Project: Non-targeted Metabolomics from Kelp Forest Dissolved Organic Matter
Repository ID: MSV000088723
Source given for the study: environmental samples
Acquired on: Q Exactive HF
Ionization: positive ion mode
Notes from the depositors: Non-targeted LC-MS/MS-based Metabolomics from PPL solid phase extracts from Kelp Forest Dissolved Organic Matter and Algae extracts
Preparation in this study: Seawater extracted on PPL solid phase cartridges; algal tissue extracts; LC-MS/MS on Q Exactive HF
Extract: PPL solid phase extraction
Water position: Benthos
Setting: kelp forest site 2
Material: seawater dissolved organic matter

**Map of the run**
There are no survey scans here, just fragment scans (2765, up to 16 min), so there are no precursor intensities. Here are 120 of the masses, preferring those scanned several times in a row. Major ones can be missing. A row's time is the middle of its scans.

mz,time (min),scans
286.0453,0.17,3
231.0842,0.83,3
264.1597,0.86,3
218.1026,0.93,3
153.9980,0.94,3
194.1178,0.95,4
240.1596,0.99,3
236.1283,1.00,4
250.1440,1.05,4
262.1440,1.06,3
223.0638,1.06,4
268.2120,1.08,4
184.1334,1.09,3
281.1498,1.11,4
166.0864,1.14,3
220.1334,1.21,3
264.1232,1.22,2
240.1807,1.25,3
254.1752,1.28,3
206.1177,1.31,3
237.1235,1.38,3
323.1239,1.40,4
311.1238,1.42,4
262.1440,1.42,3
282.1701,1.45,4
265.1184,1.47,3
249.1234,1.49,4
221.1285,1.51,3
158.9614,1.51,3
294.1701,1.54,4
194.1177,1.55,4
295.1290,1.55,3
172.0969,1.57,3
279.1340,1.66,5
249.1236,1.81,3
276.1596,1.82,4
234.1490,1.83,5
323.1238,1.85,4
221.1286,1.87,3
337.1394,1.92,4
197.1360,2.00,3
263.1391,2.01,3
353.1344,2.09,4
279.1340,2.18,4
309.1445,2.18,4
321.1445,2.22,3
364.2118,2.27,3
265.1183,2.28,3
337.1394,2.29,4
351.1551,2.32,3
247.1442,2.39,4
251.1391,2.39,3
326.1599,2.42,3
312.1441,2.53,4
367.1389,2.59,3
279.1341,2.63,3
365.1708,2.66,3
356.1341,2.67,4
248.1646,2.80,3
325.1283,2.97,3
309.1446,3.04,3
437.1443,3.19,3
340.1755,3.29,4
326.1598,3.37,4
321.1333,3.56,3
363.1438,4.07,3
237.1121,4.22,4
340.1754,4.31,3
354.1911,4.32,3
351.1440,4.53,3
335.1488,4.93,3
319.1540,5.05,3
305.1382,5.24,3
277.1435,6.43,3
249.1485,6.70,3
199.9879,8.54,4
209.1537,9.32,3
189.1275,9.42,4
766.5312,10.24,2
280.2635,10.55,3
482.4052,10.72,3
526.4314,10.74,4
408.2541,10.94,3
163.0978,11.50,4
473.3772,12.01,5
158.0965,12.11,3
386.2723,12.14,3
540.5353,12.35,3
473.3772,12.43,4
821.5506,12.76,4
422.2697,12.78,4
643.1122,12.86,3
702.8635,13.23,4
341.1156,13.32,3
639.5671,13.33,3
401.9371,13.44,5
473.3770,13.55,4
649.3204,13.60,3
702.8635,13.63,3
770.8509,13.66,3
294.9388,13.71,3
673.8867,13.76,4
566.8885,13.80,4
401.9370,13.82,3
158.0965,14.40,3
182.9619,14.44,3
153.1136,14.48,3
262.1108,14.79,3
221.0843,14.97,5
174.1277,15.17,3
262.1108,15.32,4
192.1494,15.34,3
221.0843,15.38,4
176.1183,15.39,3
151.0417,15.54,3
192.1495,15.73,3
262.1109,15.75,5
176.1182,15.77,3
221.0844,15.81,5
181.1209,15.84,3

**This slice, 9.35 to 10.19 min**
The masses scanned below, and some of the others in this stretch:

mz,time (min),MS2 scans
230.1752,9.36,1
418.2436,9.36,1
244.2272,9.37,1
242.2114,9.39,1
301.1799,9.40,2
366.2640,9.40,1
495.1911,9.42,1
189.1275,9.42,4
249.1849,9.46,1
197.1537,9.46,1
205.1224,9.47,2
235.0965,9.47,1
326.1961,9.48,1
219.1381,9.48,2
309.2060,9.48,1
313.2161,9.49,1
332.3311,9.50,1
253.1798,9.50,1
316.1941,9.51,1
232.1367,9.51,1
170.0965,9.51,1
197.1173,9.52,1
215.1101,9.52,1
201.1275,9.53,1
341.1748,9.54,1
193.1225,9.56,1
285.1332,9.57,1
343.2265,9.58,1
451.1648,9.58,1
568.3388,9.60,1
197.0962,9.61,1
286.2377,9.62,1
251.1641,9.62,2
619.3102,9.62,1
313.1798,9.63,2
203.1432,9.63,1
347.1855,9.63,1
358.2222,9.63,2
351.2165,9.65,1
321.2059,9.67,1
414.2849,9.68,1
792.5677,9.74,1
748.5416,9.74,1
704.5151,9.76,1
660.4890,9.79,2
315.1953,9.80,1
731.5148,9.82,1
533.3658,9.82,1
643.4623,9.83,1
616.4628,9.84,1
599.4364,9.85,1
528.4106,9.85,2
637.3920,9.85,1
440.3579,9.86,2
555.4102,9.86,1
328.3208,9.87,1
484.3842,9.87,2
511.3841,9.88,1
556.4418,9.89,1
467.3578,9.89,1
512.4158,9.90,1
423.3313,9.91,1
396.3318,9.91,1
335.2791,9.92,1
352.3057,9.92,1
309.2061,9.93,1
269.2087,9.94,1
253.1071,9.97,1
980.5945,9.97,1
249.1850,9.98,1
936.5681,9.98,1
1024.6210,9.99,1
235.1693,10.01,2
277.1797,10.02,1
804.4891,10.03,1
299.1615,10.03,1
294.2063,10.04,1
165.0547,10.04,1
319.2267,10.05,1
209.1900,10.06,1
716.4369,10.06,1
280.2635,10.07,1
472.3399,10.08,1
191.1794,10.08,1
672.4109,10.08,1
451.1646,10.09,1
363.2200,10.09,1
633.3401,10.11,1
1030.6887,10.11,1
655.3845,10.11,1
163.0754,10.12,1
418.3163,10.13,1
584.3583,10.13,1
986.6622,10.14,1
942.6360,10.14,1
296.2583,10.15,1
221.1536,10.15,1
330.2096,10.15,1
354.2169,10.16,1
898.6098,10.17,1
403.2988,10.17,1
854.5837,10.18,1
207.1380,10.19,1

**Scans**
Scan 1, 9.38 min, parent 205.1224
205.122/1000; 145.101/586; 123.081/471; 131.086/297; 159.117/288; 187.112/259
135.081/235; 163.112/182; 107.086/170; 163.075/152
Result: Composition C13H17O2+; not identified further. (p = 1.00).
Peak formulas, by exact mass:
- 107.086 C8H11+ (C5H6O2 lost)
- 123.081 C8H11O+ (C5H6O lost)
- 131.086 C10H11+ (C3H6O2 lost)
- 135.081 C9H11O+ (C4H6O lost)
- 145.101 C11H13+ (C2H4O2 lost)
- 159.117 C12H15+ (CH2O2 lost)
- 163.075 C10H11O2+ (C3H6 lost)
- 163.112 C11H15O+ (C2H2O lost)
- 187.112 C13H15O+ (H2O lost)
- 205.122 C13H17O2+ precursor

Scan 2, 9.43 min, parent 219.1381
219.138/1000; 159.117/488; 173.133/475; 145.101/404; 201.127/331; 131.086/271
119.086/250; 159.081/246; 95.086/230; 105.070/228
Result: Composition C14H19O2+; not identified further. (p = 1.00).
Peak formulas, by exact mass:
- 95.086 C7H11+
- 105.070 C8H9+
- 119.086 C9H11+
- 131.086 C10H11+ (C4H8O2 lost)
- 145.101 C11H13+ (C3H6O2 lost)
- 159.081 C11H11O+ (C3H8O lost)
- 159.117 C12H15+ (C2H4O2 lost)
- 173.133 C13H17+ (CH2O2 lost)
- 201.127 C14H17O+ (H2O lost)
- 219.138 C14H19O2+ precursor

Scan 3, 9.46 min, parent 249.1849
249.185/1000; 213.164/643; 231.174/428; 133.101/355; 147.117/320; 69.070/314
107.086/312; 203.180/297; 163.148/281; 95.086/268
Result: Composition C16H25O2+; not identified further. (p = 1.00).
Peak formulas, by exact mass:
- 69.070 C5H9+
- 95.086 C7H11+
- 107.086 C8H11+
- 133.101 C10H13+
- 147.117 C11H15+
- 163.148 C12H19+ (C4H6O2 lost)
- 203.180 C15H23+ (CH2O2 lost)
- 213.164 C16H21+ (2 H2O lost)
- 231.174 C16H23O+ (H2O lost)
- 249.185 C16H25O2+ precursor

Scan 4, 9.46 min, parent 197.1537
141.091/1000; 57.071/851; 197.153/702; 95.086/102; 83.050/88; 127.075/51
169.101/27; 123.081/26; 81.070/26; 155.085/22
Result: Ion C12H21O2+, likely [M+H]+ of C12H20O2; structure open. (p = 0.95).
Peak formulas, by exact mass:
- 57.071 C4H9+
- 83.050 C5H7O+
- 95.086 C7H11+
- 127.075 C7H11O2+ (C5H10 lost)
- 141.091 C8H13O2+ (C4H8 lost)
- 197.153 C12H21O2+ precursor
Candidates for C12H20O2 [M+H]+, with the chance of each:
- 2-tert-butyl-5,5-dimethylcyclohexane-1,3-dione, CC1(C)CC(=O)C(C(C)(C)C)C(=O)C1 (0.26)
- 5,5-dimethyl-3-(2-methylpropoxy)cyclohex-2-en-1-one, CC(C)COC1=CC(=O)CC(C)(C)C1 (0.06)
- other (0.68)

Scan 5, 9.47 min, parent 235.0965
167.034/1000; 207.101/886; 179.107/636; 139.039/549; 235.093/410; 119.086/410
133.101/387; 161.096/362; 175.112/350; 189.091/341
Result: Composition C13H15O4+; not identified further. (p = 1.00).
Peak formulas, by exact mass:
- 119.086 C9H11+
- 133.101 C10H13+
- 139.039 C7H7O3+ (C6H8O lost)
- 161.096 C11H13O+ (C2H2O3 lost)
- 167.034 C8H7O4+ (C5H8 lost)
- 179.107 C11H15O2+ (C2O2 lost)
- 189.091 C12H13O2+ (CH2O2 lost)
- 207.101 C12H15O3+ (CO lost)

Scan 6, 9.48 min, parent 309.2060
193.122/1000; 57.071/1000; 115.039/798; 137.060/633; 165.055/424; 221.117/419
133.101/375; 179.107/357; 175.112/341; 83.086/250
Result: Composition C18H29O4+; not identified further. (p = 1.00).
Peak formulas, by exact mass:
- 57.071 C4H9+
- 83.086 C6H11+
- 115.039 C5H7O3+
- 133.101 C10H13+
- 137.060 C8H9O2+
- 165.055 C9H9O3+
- 175.112 C12H15O+
- 179.107 C11H15O2+
- 193.122 C12H17O2+

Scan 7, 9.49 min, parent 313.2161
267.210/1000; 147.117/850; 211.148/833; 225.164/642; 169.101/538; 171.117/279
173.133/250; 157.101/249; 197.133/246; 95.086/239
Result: Composition C21H29O2+; not identified further. (p = 1.00). Likely class: Prenol lipids.
Peak formulas, by exact mass:
- 95.086 C7H11+
- 147.117 C11H15+
- 157.101 C12H13+
- 169.101 C13H13+
- 171.117 C13H15+
- 173.133 C13H17+
- 197.133 C15H17+
- 211.148 C16H19+
- 225.164 C17H21+ (C4H8O2 lost)

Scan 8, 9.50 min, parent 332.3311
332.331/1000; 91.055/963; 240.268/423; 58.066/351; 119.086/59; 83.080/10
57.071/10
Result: Benzyl-dimethyl-tetradecylammonium, CCCCCCCCCCCCCC[N+](C)(C)Cc1ccccc1 or a close isomer (C23H42N, [M]+). (p = 0.96). Likely class: Benzene and substituted derivatives.
Peak formulas, by exact mass:
- 58.066 C3H8N+
- 91.055 C7H7+
- 119.086 C9H11+
- 240.268 C16H34N+ (C7H8 lost)
- 332.331 C23H42N+ precursor

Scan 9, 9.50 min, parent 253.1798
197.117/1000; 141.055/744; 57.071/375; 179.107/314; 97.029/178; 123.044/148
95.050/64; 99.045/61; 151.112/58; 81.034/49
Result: Ion C15H25O3+, likely [M+H]+ of C15H24O3; structure open. (p = 0.94).
Peak formulas, by exact mass:
- 57.071 C4H9+
- 81.034 C5H5O+
- 95.050 C6H7O+
- 97.029 C5H5O2+
- 99.045 C5H7O2+
- 123.044 C7H7O2+
- 141.055 C7H9O3+
- 151.112 C10H15O+
- 179.107 C11H15O2+ (C4H10O lost)
- 197.117 C11H17O3+ (C4H8 lost)
Candidates for C15H24O3 [M+H]+, with the chance of each:
- 5,7-ditert-butyl-8-oxabicyclo[3.2.1]octane-3,6-dione, CC(C)(C)C1C(=O)C2(C(C)(C)C)CC(=O)CC1O2 (0.09)
- CC(C)(C)CC(=O)C=CC=CC(=O)OC(C)(C)C (in silico) (0.04)
- other (0.87)

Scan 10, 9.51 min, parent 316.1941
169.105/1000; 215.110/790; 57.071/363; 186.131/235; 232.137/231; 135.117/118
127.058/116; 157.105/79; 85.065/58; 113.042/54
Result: Ion C16H30NO3S+, likely [M+H]+ of C16H29NO3S; structure open. (p = 0.93).
Peak formulas, by exact mass:
- 57.071 C4H9+
- 85.065 C5H9O+
- 113.042 C6H9S+
- 127.058 C7H11S+
- 135.117 C10H15+
- 157.105 C9H17S+
- 169.105 C10H17S+
- 186.131 C10H20NS+
- 215.110 C11H19O2S+
- 232.137 C11H22NO2S+ (C5H8O lost)

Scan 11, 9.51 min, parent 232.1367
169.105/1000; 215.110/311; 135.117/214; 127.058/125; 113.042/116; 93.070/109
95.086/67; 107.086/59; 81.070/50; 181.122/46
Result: Composition C11H22NO2S+; not identified further. (p = 0.99). Likely class: Carboxylic acids and derivatives.
Peak formulas, by exact mass:
- 81.070 C6H9+
- 93.070 C7H9+
- 95.086 C7H11+
- 107.086 C8H11+
- 113.042 C6H9S+
- 127.058 C7H11S+
- 135.117 C10H15+
- 169.105 C10H17S+ (CH5NO2 lost)
- 181.122 C11H17O2+
- 215.110 C11H19O2S+ (NH3 lost)

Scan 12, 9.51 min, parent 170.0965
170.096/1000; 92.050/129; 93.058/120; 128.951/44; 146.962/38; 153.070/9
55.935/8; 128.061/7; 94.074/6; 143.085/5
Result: Composition C12H12N+; not identified further. (p = 1.00).
Peak formulas, by exact mass:
- 92.050 C6H6N+ (C6H6 lost)
- 93.058 C6H7N+•
- 143.085 C11H11+ (HCN lost)
- 153.070 C12H9+ (NH3 lost)
- 170.096 C12H12N+ precursor

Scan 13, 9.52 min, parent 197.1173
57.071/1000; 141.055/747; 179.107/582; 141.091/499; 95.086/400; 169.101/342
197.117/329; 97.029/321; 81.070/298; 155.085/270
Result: Ion C11H17O3+, likely [M+H]+ of C11H16O3; structure open. (p = 0.78).
Peak formulas, by exact mass:
- 57.071 C4H9+
- 81.070 C6H9+
- 95.086 C7H11+
- 97.029 C5H5O2+
- 141.055 C7H9O3+ (C4H8 lost)
- 141.091 C8H13O2+ (C3H4O lost)
- 179.107 C11H15O2+ (H2O lost)
- 197.117 C11H17O3+ precursor

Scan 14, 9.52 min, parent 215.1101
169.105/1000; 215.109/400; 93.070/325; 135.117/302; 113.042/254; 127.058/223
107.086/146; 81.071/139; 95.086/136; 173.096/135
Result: Composition C11H19O2S+; not identified further. (p = 1.00).
Peak formulas, by exact mass:
- 81.071 C6H9+
- 93.070 C7H9+
- 95.086 C7H11+
- 107.086 C8H11+
- 113.042 C6H9S+
- 127.058 C7H11S+ (C4H8O2 lost)
- 135.117 C10H15+ (CH4O2S lost)
- 169.105 C10H17S+ (CH2O2 lost)
- 215.109 C11H19O2S+ precursor

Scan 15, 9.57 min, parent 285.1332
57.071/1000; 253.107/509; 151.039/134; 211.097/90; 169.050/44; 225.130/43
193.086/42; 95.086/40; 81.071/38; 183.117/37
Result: Ion C14H21O6+, likely [M+H]+ of C14H20O6; structure open. (p = 0.77).
Peak formulas, by exact mass:
- 57.071 C4H9+
- 95.086 C7H11+
- 151.039 C8H7O3+
- 169.050 C8H9O4+
- 193.086 C11H13O3+ (C3H8O3 lost)
- 211.097 C11H15O4+ (C3H6O2 lost)

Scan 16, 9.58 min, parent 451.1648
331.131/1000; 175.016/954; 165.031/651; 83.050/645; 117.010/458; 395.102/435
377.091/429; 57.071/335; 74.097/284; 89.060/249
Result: Tentative composition C19H33O8P2+. (p = 0.61).
Peak formulas, by exact mass:
- 57.071 C4H9+
- 83.050 C5H7O+
- 89.060 C4H9O2+
- 165.031 C5H10O4P+
- 175.016 C6H8O4P+
- 377.091 C15H23O7P2+ (C4H10O lost)
- 395.102 C15H25O8P2+ (C4H8 lost)

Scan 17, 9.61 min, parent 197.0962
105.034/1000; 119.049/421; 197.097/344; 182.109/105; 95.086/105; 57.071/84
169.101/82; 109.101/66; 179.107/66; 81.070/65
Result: Ion C14H13O+, likely [M+H]+ of C14H12O; structure open. (p = 0.84).
Peak formulas, by exact mass:
- 81.070 C6H9+
- 105.034 C7H5O+ (C7H8 lost)
- 119.049 C8H7O+ (C6H6 lost)
- 169.101 C13H13+ (CO lost)
- 197.097 C14H13O+ precursor

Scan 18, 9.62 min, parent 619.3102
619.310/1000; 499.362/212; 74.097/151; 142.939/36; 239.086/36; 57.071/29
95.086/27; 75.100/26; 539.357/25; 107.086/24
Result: By mass alone: 107.086 C8H11+, 95.086 C7H11+, 74.097 C4H12N+. Formula: undetermined. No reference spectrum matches.

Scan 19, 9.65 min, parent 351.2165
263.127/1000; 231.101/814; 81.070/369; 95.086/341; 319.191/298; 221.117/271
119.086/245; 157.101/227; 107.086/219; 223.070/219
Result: Ion C20H31O5+, likely [M+H]+ of C20H30O5; structure open. (p = 0.90).
Peak formulas, by exact mass:
- 81.070 C6H9+
- 95.086 C7H11+
- 107.086 C8H11+
- 119.086 C9H11+
- 157.101 C12H13+
- 319.191 C19H27O4+ (CH4O lost)

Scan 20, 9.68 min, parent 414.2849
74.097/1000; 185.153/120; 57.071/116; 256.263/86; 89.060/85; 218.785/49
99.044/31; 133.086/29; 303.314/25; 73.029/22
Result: Tentative composition C22H40NO6+. A better scan would help confirm this. (p = 0.72).
Peak formulas, by exact mass:
- 57.071 C4H9+
- 74.097 C4H12N+

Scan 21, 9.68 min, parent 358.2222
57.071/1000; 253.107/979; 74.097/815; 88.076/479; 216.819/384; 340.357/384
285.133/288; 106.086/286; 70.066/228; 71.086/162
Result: By mass alone: 106.086 C4H12NO2+, 88.076 C4H10NO+, 74.097 C4H12N+, 71.086 C5H11+, 70.066 C4H8N+. Commonly read as 70.066 (proline immonium), though other structures fit. Formula: undetermined. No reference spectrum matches.

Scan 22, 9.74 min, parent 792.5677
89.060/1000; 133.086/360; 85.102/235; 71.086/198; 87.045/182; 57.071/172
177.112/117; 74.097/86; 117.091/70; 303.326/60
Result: [M+NH4]+ of C38H78O15; a weak lead is CCCCCCCCCCOCCOCCOCCOCCOCCOCCOCCOCCOCCOCCOCCOCCOCCOCCO or something close to it. (p = 0.70). Likely class: Organooxygen compounds.
Peak formulas, by exact mass:
- 57.071 C4H9+
- 71.086 C5H11+
- 85.102 C6H13+
- 87.045 C4H7O2+
- 89.060 C4H9O2+
- 117.091 C6H13O2+
- 133.086 C6H13O3+
- 177.112 C8H17O4+

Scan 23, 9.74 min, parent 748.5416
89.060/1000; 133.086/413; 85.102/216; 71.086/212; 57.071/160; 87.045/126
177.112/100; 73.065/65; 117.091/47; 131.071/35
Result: [M+NH4]+ of C36H74O14; a weak lead is CCCCCCCCCCOCCOCCOCCOCCOCCOCCOCCOCCOCCOCCOCCOCCOCCO or something close to it. (p = 0.61). Likely class: Organooxygen compounds.
Peak formulas, by exact mass:
- 57.071 C4H9+
- 71.086 C5H11+
- 73.065 C4H9O+
- 85.102 C6H13+
- 87.045 C4H7O2+
- 89.060 C4H9O2+
- 117.091 C6H13O2+
- 133.086 C6H13O3+
- 177.112 C8H17O4+

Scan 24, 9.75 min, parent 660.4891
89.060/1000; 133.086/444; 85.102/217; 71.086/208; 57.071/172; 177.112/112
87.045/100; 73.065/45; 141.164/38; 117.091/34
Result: [M+NH4]+ of C32H66O12; a weak lead is CCCCCCCCCCOCCOCCOCCOCCOCCOCCOCCOCCOCCOCCOCCO or something close to it. (p = 0.61). Likely class: Organooxygen compounds.
Peak formulas, by exact mass:
- 57.071 C4H9+
- 71.086 C5H11+
- 73.065 C4H9O+
- 85.102 C6H13+
- 87.045 C4H7O2+
- 89.060 C4H9O2+
- 133.086 C6H13O3+
- 177.112 C8H17O4+

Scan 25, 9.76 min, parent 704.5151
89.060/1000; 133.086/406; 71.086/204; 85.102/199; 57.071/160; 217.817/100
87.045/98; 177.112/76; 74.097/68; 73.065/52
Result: [M+NH4]+ of C34H70O13; a weak lead is CCCCCCCCCCOCCOCCOCCOCCOCCOCCOCCOCCOCCOCCOCCOCCO or something close to it. (p = 0.57). Likely class: Organooxygen compounds.
Peak formulas, by exact mass:
- 57.071 C4H9+
- 71.086 C5H11+
- 73.065 C4H9O+
- 85.102 C6H13+
- 87.045 C4H7O2+
- 89.060 C4H9O2+
- 133.086 C6H13O3+
- 177.112 C8H17O4+

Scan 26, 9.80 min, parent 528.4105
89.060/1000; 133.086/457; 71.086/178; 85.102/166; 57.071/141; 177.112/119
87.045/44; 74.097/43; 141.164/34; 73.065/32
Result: [M+NH4]+ of C26H54O9; probably CCCCCCCCCCOCCOCCOCCOCCOCCOCCOCCOCCO or a near isomer. (p = 0.71). Likely class: Organooxygen compounds.
Peak formulas, by exact mass:
- 57.071 C4H9+
- 71.086 C5H11+
- 85.102 C6H13+
- 87.045 C4H7O2+
- 89.060 C4H9O2+
- 133.086 C6H13O3+
- 177.112 C8H17O4+

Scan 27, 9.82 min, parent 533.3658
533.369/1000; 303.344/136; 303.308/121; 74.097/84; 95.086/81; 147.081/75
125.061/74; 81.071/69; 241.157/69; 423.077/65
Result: Elutes with scan 26, and together they fit one molecule, C26H54O9, as [M+NH4]+ there and [M+Na]+ here. That would make the ion C26H54NaO9+.

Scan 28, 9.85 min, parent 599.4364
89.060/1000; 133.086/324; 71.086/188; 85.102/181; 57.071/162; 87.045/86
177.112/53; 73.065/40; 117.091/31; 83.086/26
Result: [M+H]+ of C30H62O11; a weak lead is CCCCCCCCCCOCCOCCOCCOCCOCCOCCOCCOCCOCCOCCO or something close to it. (p = 0.61). Likely class: Organooxygen compounds.
Peak formulas, by exact mass:
- 57.071 C4H9+
- 71.086 C5H11+
- 85.102 C6H13+
- 87.045 C4H7O2+
- 89.060 C4H9O2+
- 133.086 C6H13O3+
- 177.112 C8H17O4+

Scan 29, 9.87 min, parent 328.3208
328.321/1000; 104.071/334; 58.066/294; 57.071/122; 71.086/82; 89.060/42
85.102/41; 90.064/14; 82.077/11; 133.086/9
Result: [M+H]+ of C20H41NO2; probably carboxymethyl-hexadecyl-dimethylazanium, CCCCCCCCCCCCCCCC[N+](C)(C)CC(=O)[O-] or a near isomer. (p = 0.81). Likely class: Carboxylic acids and derivatives.
Peak formulas, by exact mass:
- 57.071 C4H9+
- 58.066 C3H8N+
- 71.086 C5H11+
- 85.102 C6H13+
- 104.071 C4H10NO2+
- 328.321 C20H42NO2+ precursor

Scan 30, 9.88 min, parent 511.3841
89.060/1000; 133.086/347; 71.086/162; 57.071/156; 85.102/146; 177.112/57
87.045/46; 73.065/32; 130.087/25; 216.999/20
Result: Appears at about the same time as scan 26, and the two masses fit one molecule, C26H54O9, as [M+NH4]+ there and [M+H]+ here. [M+H]+ of C26H54O9; a weak lead is CCCCCCCCCCOCCOCCOCCOCCOCCOCCOCCOCCO or something close to it. (p = 0.62). Likely class: Organooxygen compounds.
Peak formulas, by exact mass:
- 57.071 C4H9+
- 71.086 C5H11+
- 85.102 C6H13+
- 87.045 C4H7O2+
- 89.060 C4H9O2+
- 133.086 C6H13O3+
- 177.112 C8H17O4+

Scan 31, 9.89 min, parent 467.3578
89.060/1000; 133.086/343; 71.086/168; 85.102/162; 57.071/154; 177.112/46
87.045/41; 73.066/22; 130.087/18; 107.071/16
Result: [M+H]+ of C24H50O8; a weak lead is CCCCCCCCCCOCCOCCOCCOCCOCCOCCOCCO or something close to it. (p = 0.56). Likely class: Organooxygen compounds.
Peak formulas, by exact mass:
- 57.071 C4H9+
- 71.086 C5H11+
- 85.102 C6H13+
- 87.045 C4H7O2+
- 89.060 C4H9O2+
- 133.086 C6H13O3+
- 177.112 C8H17O4+

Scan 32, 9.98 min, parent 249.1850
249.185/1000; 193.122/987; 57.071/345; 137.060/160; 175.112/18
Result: [M+H]+ of C16H24O2, probably 3',5'-Bis(tert-butyl)-4'-hydroxyacetophenone, CC(=O)c1cc(C(C)(C)C)c(O)c(C(C)(C)C)c1. (p = 0.76).
Peak formulas, by exact mass:
- 57.071 C4H9+ (*C(C)(C)C)
- 137.060 C8H9O2+
- 193.122 C12H17O2+ (*c1cc(C(C)=O)cc(C(C)(C)C)c1O)
- 249.185 C16H25O2+ precursor
Candidates for C16H24O2 [M+H]+, with the chance of each:
- 3',5'-Bis(tert-butyl)-4'-hydroxyacetophenone, CC(=O)c1cc(C(C)(C)C)c(O)c(C(C)(C)C)c1 (0.76)
- 1-(3,5-ditert-butyl-2-hydroxyphenyl)ethanone, CC(=O)c1cc(C(C)(C)C)cc(C(C)(C)C)c1O (0.03)
- 7-tert-butyl-2,2,8-trimethyl-3,4-dihydrochromen-6-ol, Cc1c2c(cc(O)c1C(C)(C)C)CCC(C)(C)O2 (0.03)
- other (0.18)

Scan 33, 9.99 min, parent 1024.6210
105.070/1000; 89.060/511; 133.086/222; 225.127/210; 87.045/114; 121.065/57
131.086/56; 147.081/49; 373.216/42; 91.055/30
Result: By mass alone: 133.086 C6H13O3+, 131.086 C10H11+, 121.065 C8H9O+, 105.070 C8H9+, 89.060 C4H9O2+, 87.045 C4H7O2+. Commonly read as 133.086 (polyethylene glycol unit), 89.060 (polyethylene glycol unit), though other structures fit. Formula: undetermined. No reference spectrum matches.

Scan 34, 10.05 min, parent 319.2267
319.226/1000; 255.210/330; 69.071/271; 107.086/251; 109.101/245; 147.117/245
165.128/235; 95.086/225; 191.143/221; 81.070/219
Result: Ion C20H31O3+, likely [M+H]+ of C20H30O3; structure open. (p = 0.75).
Peak formulas, by exact mass:
- 69.071 C5H9+
- 81.070 C6H9+
- 95.086 C7H11+
- 107.086 C8H11+
- 109.101 C8H13+
- 147.117 C11H15+
- 165.128 C11H17O+
- 191.143 C13H19O+
- 319.226 C20H31O3+ precursor
Candidates, with the chance of each:
- Isosteviol, CC12CCC3C(CCC4C(C)(C(=O)O)CCCC34C)(CC1=O)C2 as [M+H]+ (0.12)
- Steviol, C=C1CC23CCC4C(C)(C(=O)O)CCCC4(C)C2CCC1(O)C3 as [M+H]+ (0.09)
- C=C1CCC2C(C)(C(=O)O)CCCC2(C)C1CCC(=CCO)CO as [M+H-H2O]+ (0.07)
- CC(C)C1=CC2(O)CCC3C(C)(C)CCCC34C(=O)OC24CC1 as [M+H]+ (0.05)
- other (0.67)

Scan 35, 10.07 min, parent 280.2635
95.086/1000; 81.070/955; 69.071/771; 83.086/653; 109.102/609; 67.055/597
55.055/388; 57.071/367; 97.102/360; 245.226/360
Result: Tentatively the lipid FA 18:2 amide (C18H33NO, [M+H]+). (p = 0.66).
Peak formulas, by exact mass:
- 55.055 C4H7+
- 57.071 C4H9+
- 67.055 C5H7+
- 69.071 C5H9+
- 81.070 C6H9+
- 83.086 C6H11+
- 95.086 C7H11+
- 97.102 C7H13+
- 109.102 C8H13+
- 245.226 C18H29+ (H2O + NH3 lost)

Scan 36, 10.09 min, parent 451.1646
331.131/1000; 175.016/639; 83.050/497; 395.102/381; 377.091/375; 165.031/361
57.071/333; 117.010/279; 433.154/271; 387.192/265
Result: Tentative composition C19H33O8P2+. (p = 0.61).
Peak formulas, by exact mass:
- 57.071 C4H9+
- 83.050 C5H7O+
- 165.031 C5H10O4P+
- 175.016 C6H8O4P+
- 395.102 C15H25O8P2+ (C4H8 lost)
- 433.154 C19H31O7P2+ (H2O lost)

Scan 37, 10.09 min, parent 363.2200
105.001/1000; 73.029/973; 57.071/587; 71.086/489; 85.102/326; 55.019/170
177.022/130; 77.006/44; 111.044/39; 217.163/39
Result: Tentative composition C18H35O5S+. (p = 0.80).
Peak formulas, by exact mass:
- 55.019 C3H3O+
- 57.071 C4H9+
- 71.086 C5H11+
- 73.029 C3H5O2+
- 77.006 C2H5OS+
- 85.102 C6H13+
- 105.001 C3H5O2S+
- 177.022 C6H9O4S+
Candidates for C18H34O5S [M+H]+, with the chance of each:
- CCCCCCCCCCCCOC(=O)CCS(=O)CCC(=O)O (in silico) (0.17)
- other (0.83)

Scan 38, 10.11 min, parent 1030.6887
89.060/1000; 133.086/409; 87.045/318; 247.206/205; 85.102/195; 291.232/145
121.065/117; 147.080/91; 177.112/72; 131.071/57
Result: [M+NH4]+ of C51H96O19, probably CCCCCCCCCc1ccc(OCCOCCOCCOCCOCCOCCOCCOCCOCCOCCOCCOCCOCCOCCOCCOCCOCCOCCO)cc1. (p = 0.74).
Peak formulas, by exact mass:
- 85.102 C6H13+ (*CCCCCC)
- 87.045 C4H7O2+
- 89.060 C4H9O2+ (*CCOCCO)
- 121.065 C8H9O+
- 131.071 C6H11O3+
- 133.086 C6H13O3+ (*CCOCCOCCO)
- 147.080 C10H11O+
- 177.112 C8H17O4+ (*CCOCCOCCOCCO)
- 247.206 C17H27O+ (*CCOc1ccc(CCCCCCCCC)cc1)
- 291.232 C19H31O2+ (*CCOCCOc1ccc(CCCCCCCCC)cc1)
Candidates for C51H96O19 [M+NH4]+, with the chance of each:
- CCCCCCCCCc1ccc(OCCOCCOCCOCCOCCOCCOCCOCCOCCOCCOCCOCCOCCOCCOCCOCCOCCOCCO)cc1 (0.74)
- other (0.26)

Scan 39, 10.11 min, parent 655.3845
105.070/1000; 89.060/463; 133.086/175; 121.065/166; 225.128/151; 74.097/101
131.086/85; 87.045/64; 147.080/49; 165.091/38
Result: By mass alone: 133.086 C6H13O3+, 131.086 C10H11+, 121.065 C8H9O+, 105.070 C8H9+, 89.060 C4H9O2+, 87.045 C4H7O2+, 74.097 C4H12N+. Commonly read as 133.086 (polyethylene glycol unit), 89.060 (polyethylene glycol unit), though other structures fit. Formula: undetermined. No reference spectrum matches.

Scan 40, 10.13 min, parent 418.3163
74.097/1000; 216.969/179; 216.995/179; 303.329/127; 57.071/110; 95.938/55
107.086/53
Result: Tentative composition C22H44NO6+. (p = 0.71).
Peak formulas, by exact mass:
- 57.071 C4H9+
- 74.097 C4H12N+
- 107.086 C8H11+

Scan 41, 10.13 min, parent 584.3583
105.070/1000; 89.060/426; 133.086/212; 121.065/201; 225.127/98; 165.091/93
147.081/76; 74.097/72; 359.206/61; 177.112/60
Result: By mass alone: 133.086 C6H13O3+, 121.065 C8H9O+, 105.070 C8H9+, 89.060 C4H9O2+, 74.097 C4H12N+. Commonly read as 133.086 (polyethylene glycol unit), 89.060 (polyethylene glycol unit), though other structures fit. Formula: undetermined. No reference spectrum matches.

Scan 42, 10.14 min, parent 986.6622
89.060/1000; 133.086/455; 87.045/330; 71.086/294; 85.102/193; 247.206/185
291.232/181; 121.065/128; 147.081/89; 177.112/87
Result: [M+NH4]+ of C49H92O18; a weak lead is CCCCCCCCCc1ccc(OCCOCCOCCOCCOCCOCCOCCOCCOCCOCCOCCOCCOCCOCCOCCOCCOCCO)cc1 or something close to it. (p = 0.52).
Peak formulas, by exact mass:
- 71.086 C5H11+
- 85.102 C6H13+
- 87.045 C4H7O2+
- 89.060 C4H9O2+
- 121.065 C8H9O+
- 133.086 C6H13O3+
- 147.081 C10H11O+
- 177.112 C8H17O4+
- 247.206 C17H27O+
- 291.232 C19H31O2+
Candidates for C49H92O18 [M+NH4]+, with the chance of each:
- CCCCCCCCCc1ccc(OCCOCCOCCOCCOCCOCCOCCOCCOCCOCCOCCOCCOCCOCCOCCOCCOCCO)cc1 (0.37)
- CCCCCCC(C)(C)c1ccc(OCCOCCOCCOCCOCCOCCOCCOCCOCCOCCOCCOCCOCCOCCOCCOCCOCCO)cc1 (0.08)
- CCCCCC(C)(CC)c1ccc(OCCOCCOCCOCCOCCOCCOCCOCCOCCOCCOCCOCCOCCOCCOCCOCCOCCO)cc1 (0.07)
- other (0.48)

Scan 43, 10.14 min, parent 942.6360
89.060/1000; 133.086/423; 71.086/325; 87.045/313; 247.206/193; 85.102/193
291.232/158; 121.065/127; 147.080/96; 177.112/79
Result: [M+NH4]+ of C47H88O17; a weak lead is CCCCCCCCCc1ccc(OCCOCCOCCOCCOCCOCCOCCOCCOCCOCCOCCOCCOCCOCCOCCOCCO)cc1 or something close to it. (p = 0.52).
Peak formulas, by exact mass:
- 71.086 C5H11+
- 85.102 C6H13+
- 87.045 C4H7O2+
- 89.060 C4H9O2+
- 121.065 C8H9O+
- 133.086 C6H13O3+
- 147.080 C10H11O+
- 177.112 C8H17O4+
- 247.206 C17H27O+
- 291.232 C19H31O2+
Candidates for C47H88O17 [M+NH4]+, with the chance of each:
- CCCCCCCCCc1ccc(OCCOCCOCCOCCOCCOCCOCCOCCOCCOCCOCCOCCOCCOCCOCCOCCO)cc1 (0.37)
- CCCCCCC(C)(C)c1ccc(OCCOCCOCCOCCOCCOCCOCCOCCOCCOCCOCCOCCOCCOCCOCCOCCO)cc1 (0.07)
- CCCCCC(C)(CC)c1ccc(OCCOCCOCCOCCOCCOCCOCCOCCOCCOCCOCCOCCOCCOCCOCCOCCO)cc1 (0.06)
- CCCC(C)(CC(C)C)c1ccc(OCCOCCOCCOCCOCCOCCOCCOCCOCCOCCOCCOCCOCCOCCOCCOCCO)cc1 (0.06)
- other (0.44)

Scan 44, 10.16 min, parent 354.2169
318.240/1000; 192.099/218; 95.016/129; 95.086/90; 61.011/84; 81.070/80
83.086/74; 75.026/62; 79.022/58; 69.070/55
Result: Mass differences fit HCl to 318.240. By mass alone: 95.086 C7H11+, 83.086 C6H11+, 81.070 C6H9+, 69.070 C5H9+. Formula: undetermined. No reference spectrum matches.

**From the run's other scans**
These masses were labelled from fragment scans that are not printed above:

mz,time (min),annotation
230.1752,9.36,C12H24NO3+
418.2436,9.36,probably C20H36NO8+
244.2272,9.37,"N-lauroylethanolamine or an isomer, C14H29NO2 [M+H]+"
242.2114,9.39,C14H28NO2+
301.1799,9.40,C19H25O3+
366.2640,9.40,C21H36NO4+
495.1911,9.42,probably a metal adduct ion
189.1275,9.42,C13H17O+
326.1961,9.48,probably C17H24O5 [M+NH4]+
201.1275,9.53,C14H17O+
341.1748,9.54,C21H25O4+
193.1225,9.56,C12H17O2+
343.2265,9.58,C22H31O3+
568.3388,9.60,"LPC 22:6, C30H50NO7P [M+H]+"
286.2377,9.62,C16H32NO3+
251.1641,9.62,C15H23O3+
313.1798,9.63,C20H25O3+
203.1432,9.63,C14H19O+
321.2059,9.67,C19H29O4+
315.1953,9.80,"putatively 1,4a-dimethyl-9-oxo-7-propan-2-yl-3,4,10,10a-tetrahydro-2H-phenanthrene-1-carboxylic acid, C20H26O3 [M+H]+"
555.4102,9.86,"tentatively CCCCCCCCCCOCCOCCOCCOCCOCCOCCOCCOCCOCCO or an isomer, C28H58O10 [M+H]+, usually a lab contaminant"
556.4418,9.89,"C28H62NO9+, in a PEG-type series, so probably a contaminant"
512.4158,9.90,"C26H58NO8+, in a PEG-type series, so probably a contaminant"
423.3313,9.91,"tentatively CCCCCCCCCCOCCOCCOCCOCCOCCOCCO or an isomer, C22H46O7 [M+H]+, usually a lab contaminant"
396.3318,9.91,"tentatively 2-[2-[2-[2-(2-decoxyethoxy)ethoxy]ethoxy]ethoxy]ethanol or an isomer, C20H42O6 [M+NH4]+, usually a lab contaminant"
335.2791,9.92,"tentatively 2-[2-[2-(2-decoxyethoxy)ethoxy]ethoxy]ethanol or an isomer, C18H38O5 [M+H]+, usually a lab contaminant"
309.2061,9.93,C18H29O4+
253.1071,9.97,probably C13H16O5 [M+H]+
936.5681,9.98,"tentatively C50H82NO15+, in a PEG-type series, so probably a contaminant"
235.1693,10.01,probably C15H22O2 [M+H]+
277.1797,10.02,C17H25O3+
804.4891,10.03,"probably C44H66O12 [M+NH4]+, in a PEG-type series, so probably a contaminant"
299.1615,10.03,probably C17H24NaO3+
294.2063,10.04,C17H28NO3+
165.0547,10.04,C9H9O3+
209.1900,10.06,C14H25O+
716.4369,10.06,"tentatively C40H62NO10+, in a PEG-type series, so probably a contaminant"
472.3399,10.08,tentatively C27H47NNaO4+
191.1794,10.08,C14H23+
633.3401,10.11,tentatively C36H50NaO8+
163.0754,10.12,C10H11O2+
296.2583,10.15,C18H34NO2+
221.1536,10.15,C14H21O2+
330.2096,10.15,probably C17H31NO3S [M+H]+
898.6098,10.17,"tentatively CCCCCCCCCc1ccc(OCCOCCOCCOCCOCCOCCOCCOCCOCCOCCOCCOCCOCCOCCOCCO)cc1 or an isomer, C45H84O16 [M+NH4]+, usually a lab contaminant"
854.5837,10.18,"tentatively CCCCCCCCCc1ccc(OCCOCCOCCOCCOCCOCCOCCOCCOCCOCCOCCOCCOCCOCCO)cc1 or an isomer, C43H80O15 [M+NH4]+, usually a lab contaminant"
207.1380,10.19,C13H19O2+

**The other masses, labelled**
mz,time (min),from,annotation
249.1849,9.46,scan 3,C16H25O2+
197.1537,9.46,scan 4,probably C12H20O2 [M+H]+
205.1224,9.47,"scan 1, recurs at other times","C13H17O2+ (perhaps background, or a peak's tail)"
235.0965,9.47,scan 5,C13H15O4+
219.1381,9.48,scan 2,C14H19O2+
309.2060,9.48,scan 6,C18H29O4+
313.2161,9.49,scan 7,C21H29O2+
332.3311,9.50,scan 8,"Benzyl-dimethyl-tetradecylammonium or an isomer, C23H42N [M]+, usually a lab contaminant"
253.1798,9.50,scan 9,probably C15H24O3 [M+H]+
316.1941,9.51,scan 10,probably C16H29NO3S [M+H]+
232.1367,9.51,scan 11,C11H22NO2S+
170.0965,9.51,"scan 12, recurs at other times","C12H12N+ (perhaps background, or a peak's tail)"
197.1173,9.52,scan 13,probably C11H16O3 [M+H]+
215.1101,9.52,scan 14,C11H19O2S+
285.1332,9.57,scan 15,probably C14H20O6 [M+H]+
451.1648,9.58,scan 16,tentatively C19H33O8P2+
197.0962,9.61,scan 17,probably C14H12O [M+H]+
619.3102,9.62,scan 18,unlabelled
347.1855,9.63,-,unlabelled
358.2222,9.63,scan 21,unlabelled
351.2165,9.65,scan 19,probably C20H30O5 [M+H]+
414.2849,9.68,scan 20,tentatively C22H40NO6+
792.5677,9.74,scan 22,"tentatively CCCCCCCCCCOCCOCCOCCOCCOCCOCCOCCOCCOCCOCCOCCOCCOCCOCCO or an isomer, C38H78O15 [M+NH4]+, usually a lab contaminant"
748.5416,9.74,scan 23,"tentatively CCCCCCCCCCOCCOCCOCCOCCOCCOCCOCCOCCOCCOCCOCCOCCOCCO or an isomer, C36H74O14 [M+NH4]+, usually a lab contaminant"
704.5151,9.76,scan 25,"tentatively CCCCCCCCCCOCCOCCOCCOCCOCCOCCOCCOCCOCCOCCOCCOCCO or an isomer, C34H70O13 [M+NH4]+, usually a lab contaminant"
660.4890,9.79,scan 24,"tentatively CCCCCCCCCCOCCOCCOCCOCCOCCOCCOCCOCCOCCOCCOCCO or an isomer, C32H66O12 [M+NH4]+, usually a lab contaminant"
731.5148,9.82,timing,"probably [M+H]+ of the molecule that gives 748.5416 (C36H74O14), usually a lab contaminant"
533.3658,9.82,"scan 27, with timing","probably [M+Na]+ of the molecule that gives 528.4106 (likely CCCCCCCCCCOCCOCCOCCOCCOCCOCCOCCOCCO or an isomer), usually a lab contaminant"
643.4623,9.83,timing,"probably [M+H]+ of the molecule that gives 660.4890 (tentatively CCCCCCCCCCOCCOCCOCCOCCOCCOCCOCCOCCOCCOCCOCCO or an isomer), usually a lab contaminant"
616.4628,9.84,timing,"probably [M+NH4]+ of the molecule that gives 599.4364 (tentatively CCCCCCCCCCOCCOCCOCCOCCOCCOCCOCCOCCOCCOCCO or an isomer), usually a lab contaminant"
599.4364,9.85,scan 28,"tentatively CCCCCCCCCCOCCOCCOCCOCCOCCOCCOCCOCCOCCOCCO or an isomer, C30H62O11 [M+H]+, usually a lab contaminant"
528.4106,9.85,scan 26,"likely CCCCCCCCCCOCCOCCOCCOCCOCCOCCOCCOCCO or an isomer, C26H54O9 [M+NH4]+, usually a lab contaminant"
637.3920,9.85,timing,"probably [M+K]+ of the molecule that gives 599.4364 (tentatively CCCCCCCCCCOCCOCCOCCOCCOCCOCCOCCOCCOCCOCCO or an isomer), usually a lab contaminant"
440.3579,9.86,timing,"probably [M+NH4]+ of the molecule that gives 423.3313 (tentatively CCCCCCCCCCOCCOCCOCCOCCOCCOCCO or an isomer), usually a lab contaminant"
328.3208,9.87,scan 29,"likely carboxymethyl-hexadecyl-dimethylazanium or an isomer, C20H41NO2 [M+H]+, usually a lab contaminant"
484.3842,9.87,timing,"probably [M+NH4]+ of the molecule that gives 467.3578 (tentatively CCCCCCCCCCOCCOCCOCCOCCOCCOCCOCCO or an isomer), usually a lab contaminant"
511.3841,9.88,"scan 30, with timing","probably [M+H]+ of the molecule that gives 528.4106 (likely CCCCCCCCCCOCCOCCOCCOCCOCCOCCOCCOCCO or an isomer), usually a lab contaminant"
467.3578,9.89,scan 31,"tentatively CCCCCCCCCCOCCOCCOCCOCCOCCOCCOCCO or an isomer, C24H50O8 [M+H]+, usually a lab contaminant"
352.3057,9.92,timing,"probably [M+NH4]+ of the molecule that gives 335.2791 (C18H38O5), usually a lab contaminant"
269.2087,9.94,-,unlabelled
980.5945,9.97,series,"likely a PEG-type polymer or detergent, in a series 44.026 Da apart in neutral mass"
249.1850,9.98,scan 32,"likely 3',5'-Bis(tert-butyl)-4'-hydroxyacetophenone, C16H24O2 [M+H]+, usually a lab contaminant"
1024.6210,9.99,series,"likely a PEG-type polymer or detergent, in a series 44.026 Da apart in neutral mass"
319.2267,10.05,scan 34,probably C20H30O3 [M+H]+
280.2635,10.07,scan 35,"tentatively FA 18:2 amide, C18H33NO [M+H]+"
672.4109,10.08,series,"likely a PEG-type polymer or detergent, in a series 44.026 Da apart in neutral mass"
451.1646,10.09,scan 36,tentatively C19H33O8P2+
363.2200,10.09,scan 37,tentatively C18H35O5S+
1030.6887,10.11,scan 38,"likely CCCCCCCCCc1ccc(OCCOCCOCCOCCOCCOCCOCCOCCOCCOCCOCCOCCOCCOCCOCCOCCOCCOCCO)cc1, C51H96O19 [M+NH4]+, usually a lab contaminant"
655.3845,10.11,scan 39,unlabelled
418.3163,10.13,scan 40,tentatively C22H44NO6+
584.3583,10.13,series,"likely a PEG-type polymer or detergent, in a series 44.026 Da apart in neutral mass"
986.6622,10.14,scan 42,"tentatively CCCCCCCCCc1ccc(OCCOCCOCCOCCOCCOCCOCCOCCOCCOCCOCCOCCOCCOCCOCCOCCOCCO)cc1 or an isomer, C49H92O18 [M+NH4]+, usually a lab contaminant"
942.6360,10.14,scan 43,"tentatively CCCCCCCCCc1ccc(OCCOCCOCCOCCOCCOCCOCCOCCOCCOCCOCCOCCOCCOCCOCCOCCO)cc1 or an isomer, C47H88O17 [M+NH4]+, usually a lab contaminant"
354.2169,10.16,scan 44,unlabelled
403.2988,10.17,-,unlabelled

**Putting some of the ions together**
- At 9.74 min, 2 masses probably come from one molecule, tentatively CCCCCCCCCCOCCOCCOCCOCCOCCOCCOCCOCCOCCOCCOCCOCCOCCO or an isomer (C36H74O14), usually a lab contaminant: 748.5416 [M+NH4]+ and 731.5148 [M+H]+.
- At 9.79 min, 2 masses probably come from one molecule, tentatively CCCCCCCCCCOCCOCCOCCOCCOCCOCCOCCOCCOCCOCCOCCO or an isomer (C32H66O12), usually a lab contaminant: 660.4890 [M+NH4]+ and 643.4623 [M+H]+.
- At 9.85 min, 3 masses probably come from one molecule, tentatively CCCCCCCCCCOCCOCCOCCOCCOCCOCCOCCOCCOCCOCCO or an isomer (C30H62O11), usually a lab contaminant: 599.4364 [M+H]+, 616.4628 [M+NH4]+ and 637.3920 [M+K]+.
- At 9.85 min, 3 masses probably come from one molecule, likely CCCCCCCCCCOCCOCCOCCOCCOCCOCCOCCOCCO or an isomer (C26H54O9), usually a lab contaminant: 528.4106 [M+NH4]+, 511.3841 [M+H]+ and 533.3658 [M+Na]+.
- At 9.89 min, 2 masses probably come from one molecule, tentatively CCCCCCCCCCOCCOCCOCCOCCOCCOCCOCCO or an isomer (C24H50O8), usually a lab contaminant: 467.3578 [M+H]+ and 484.3842 [M+NH4]+.
- At 9.91 min, 2 masses probably come from one molecule, tentatively CCCCCCCCCCOCCOCCOCCOCCOCCOCCO or an isomer (C22H46O7), usually a lab contaminant: 423.3313 [M+H]+ and 440.3579 [M+NH4]+.
- At 9.92 min, 2 masses probably come from one molecule, tentatively 2-[2-[2-(2-decoxyethoxy)ethoxy]ethoxy]ethanol or an isomer (C18H38O5), usually a lab contaminant: 335.2791 [M+H]+ and 352.3057 [M+NH4]+.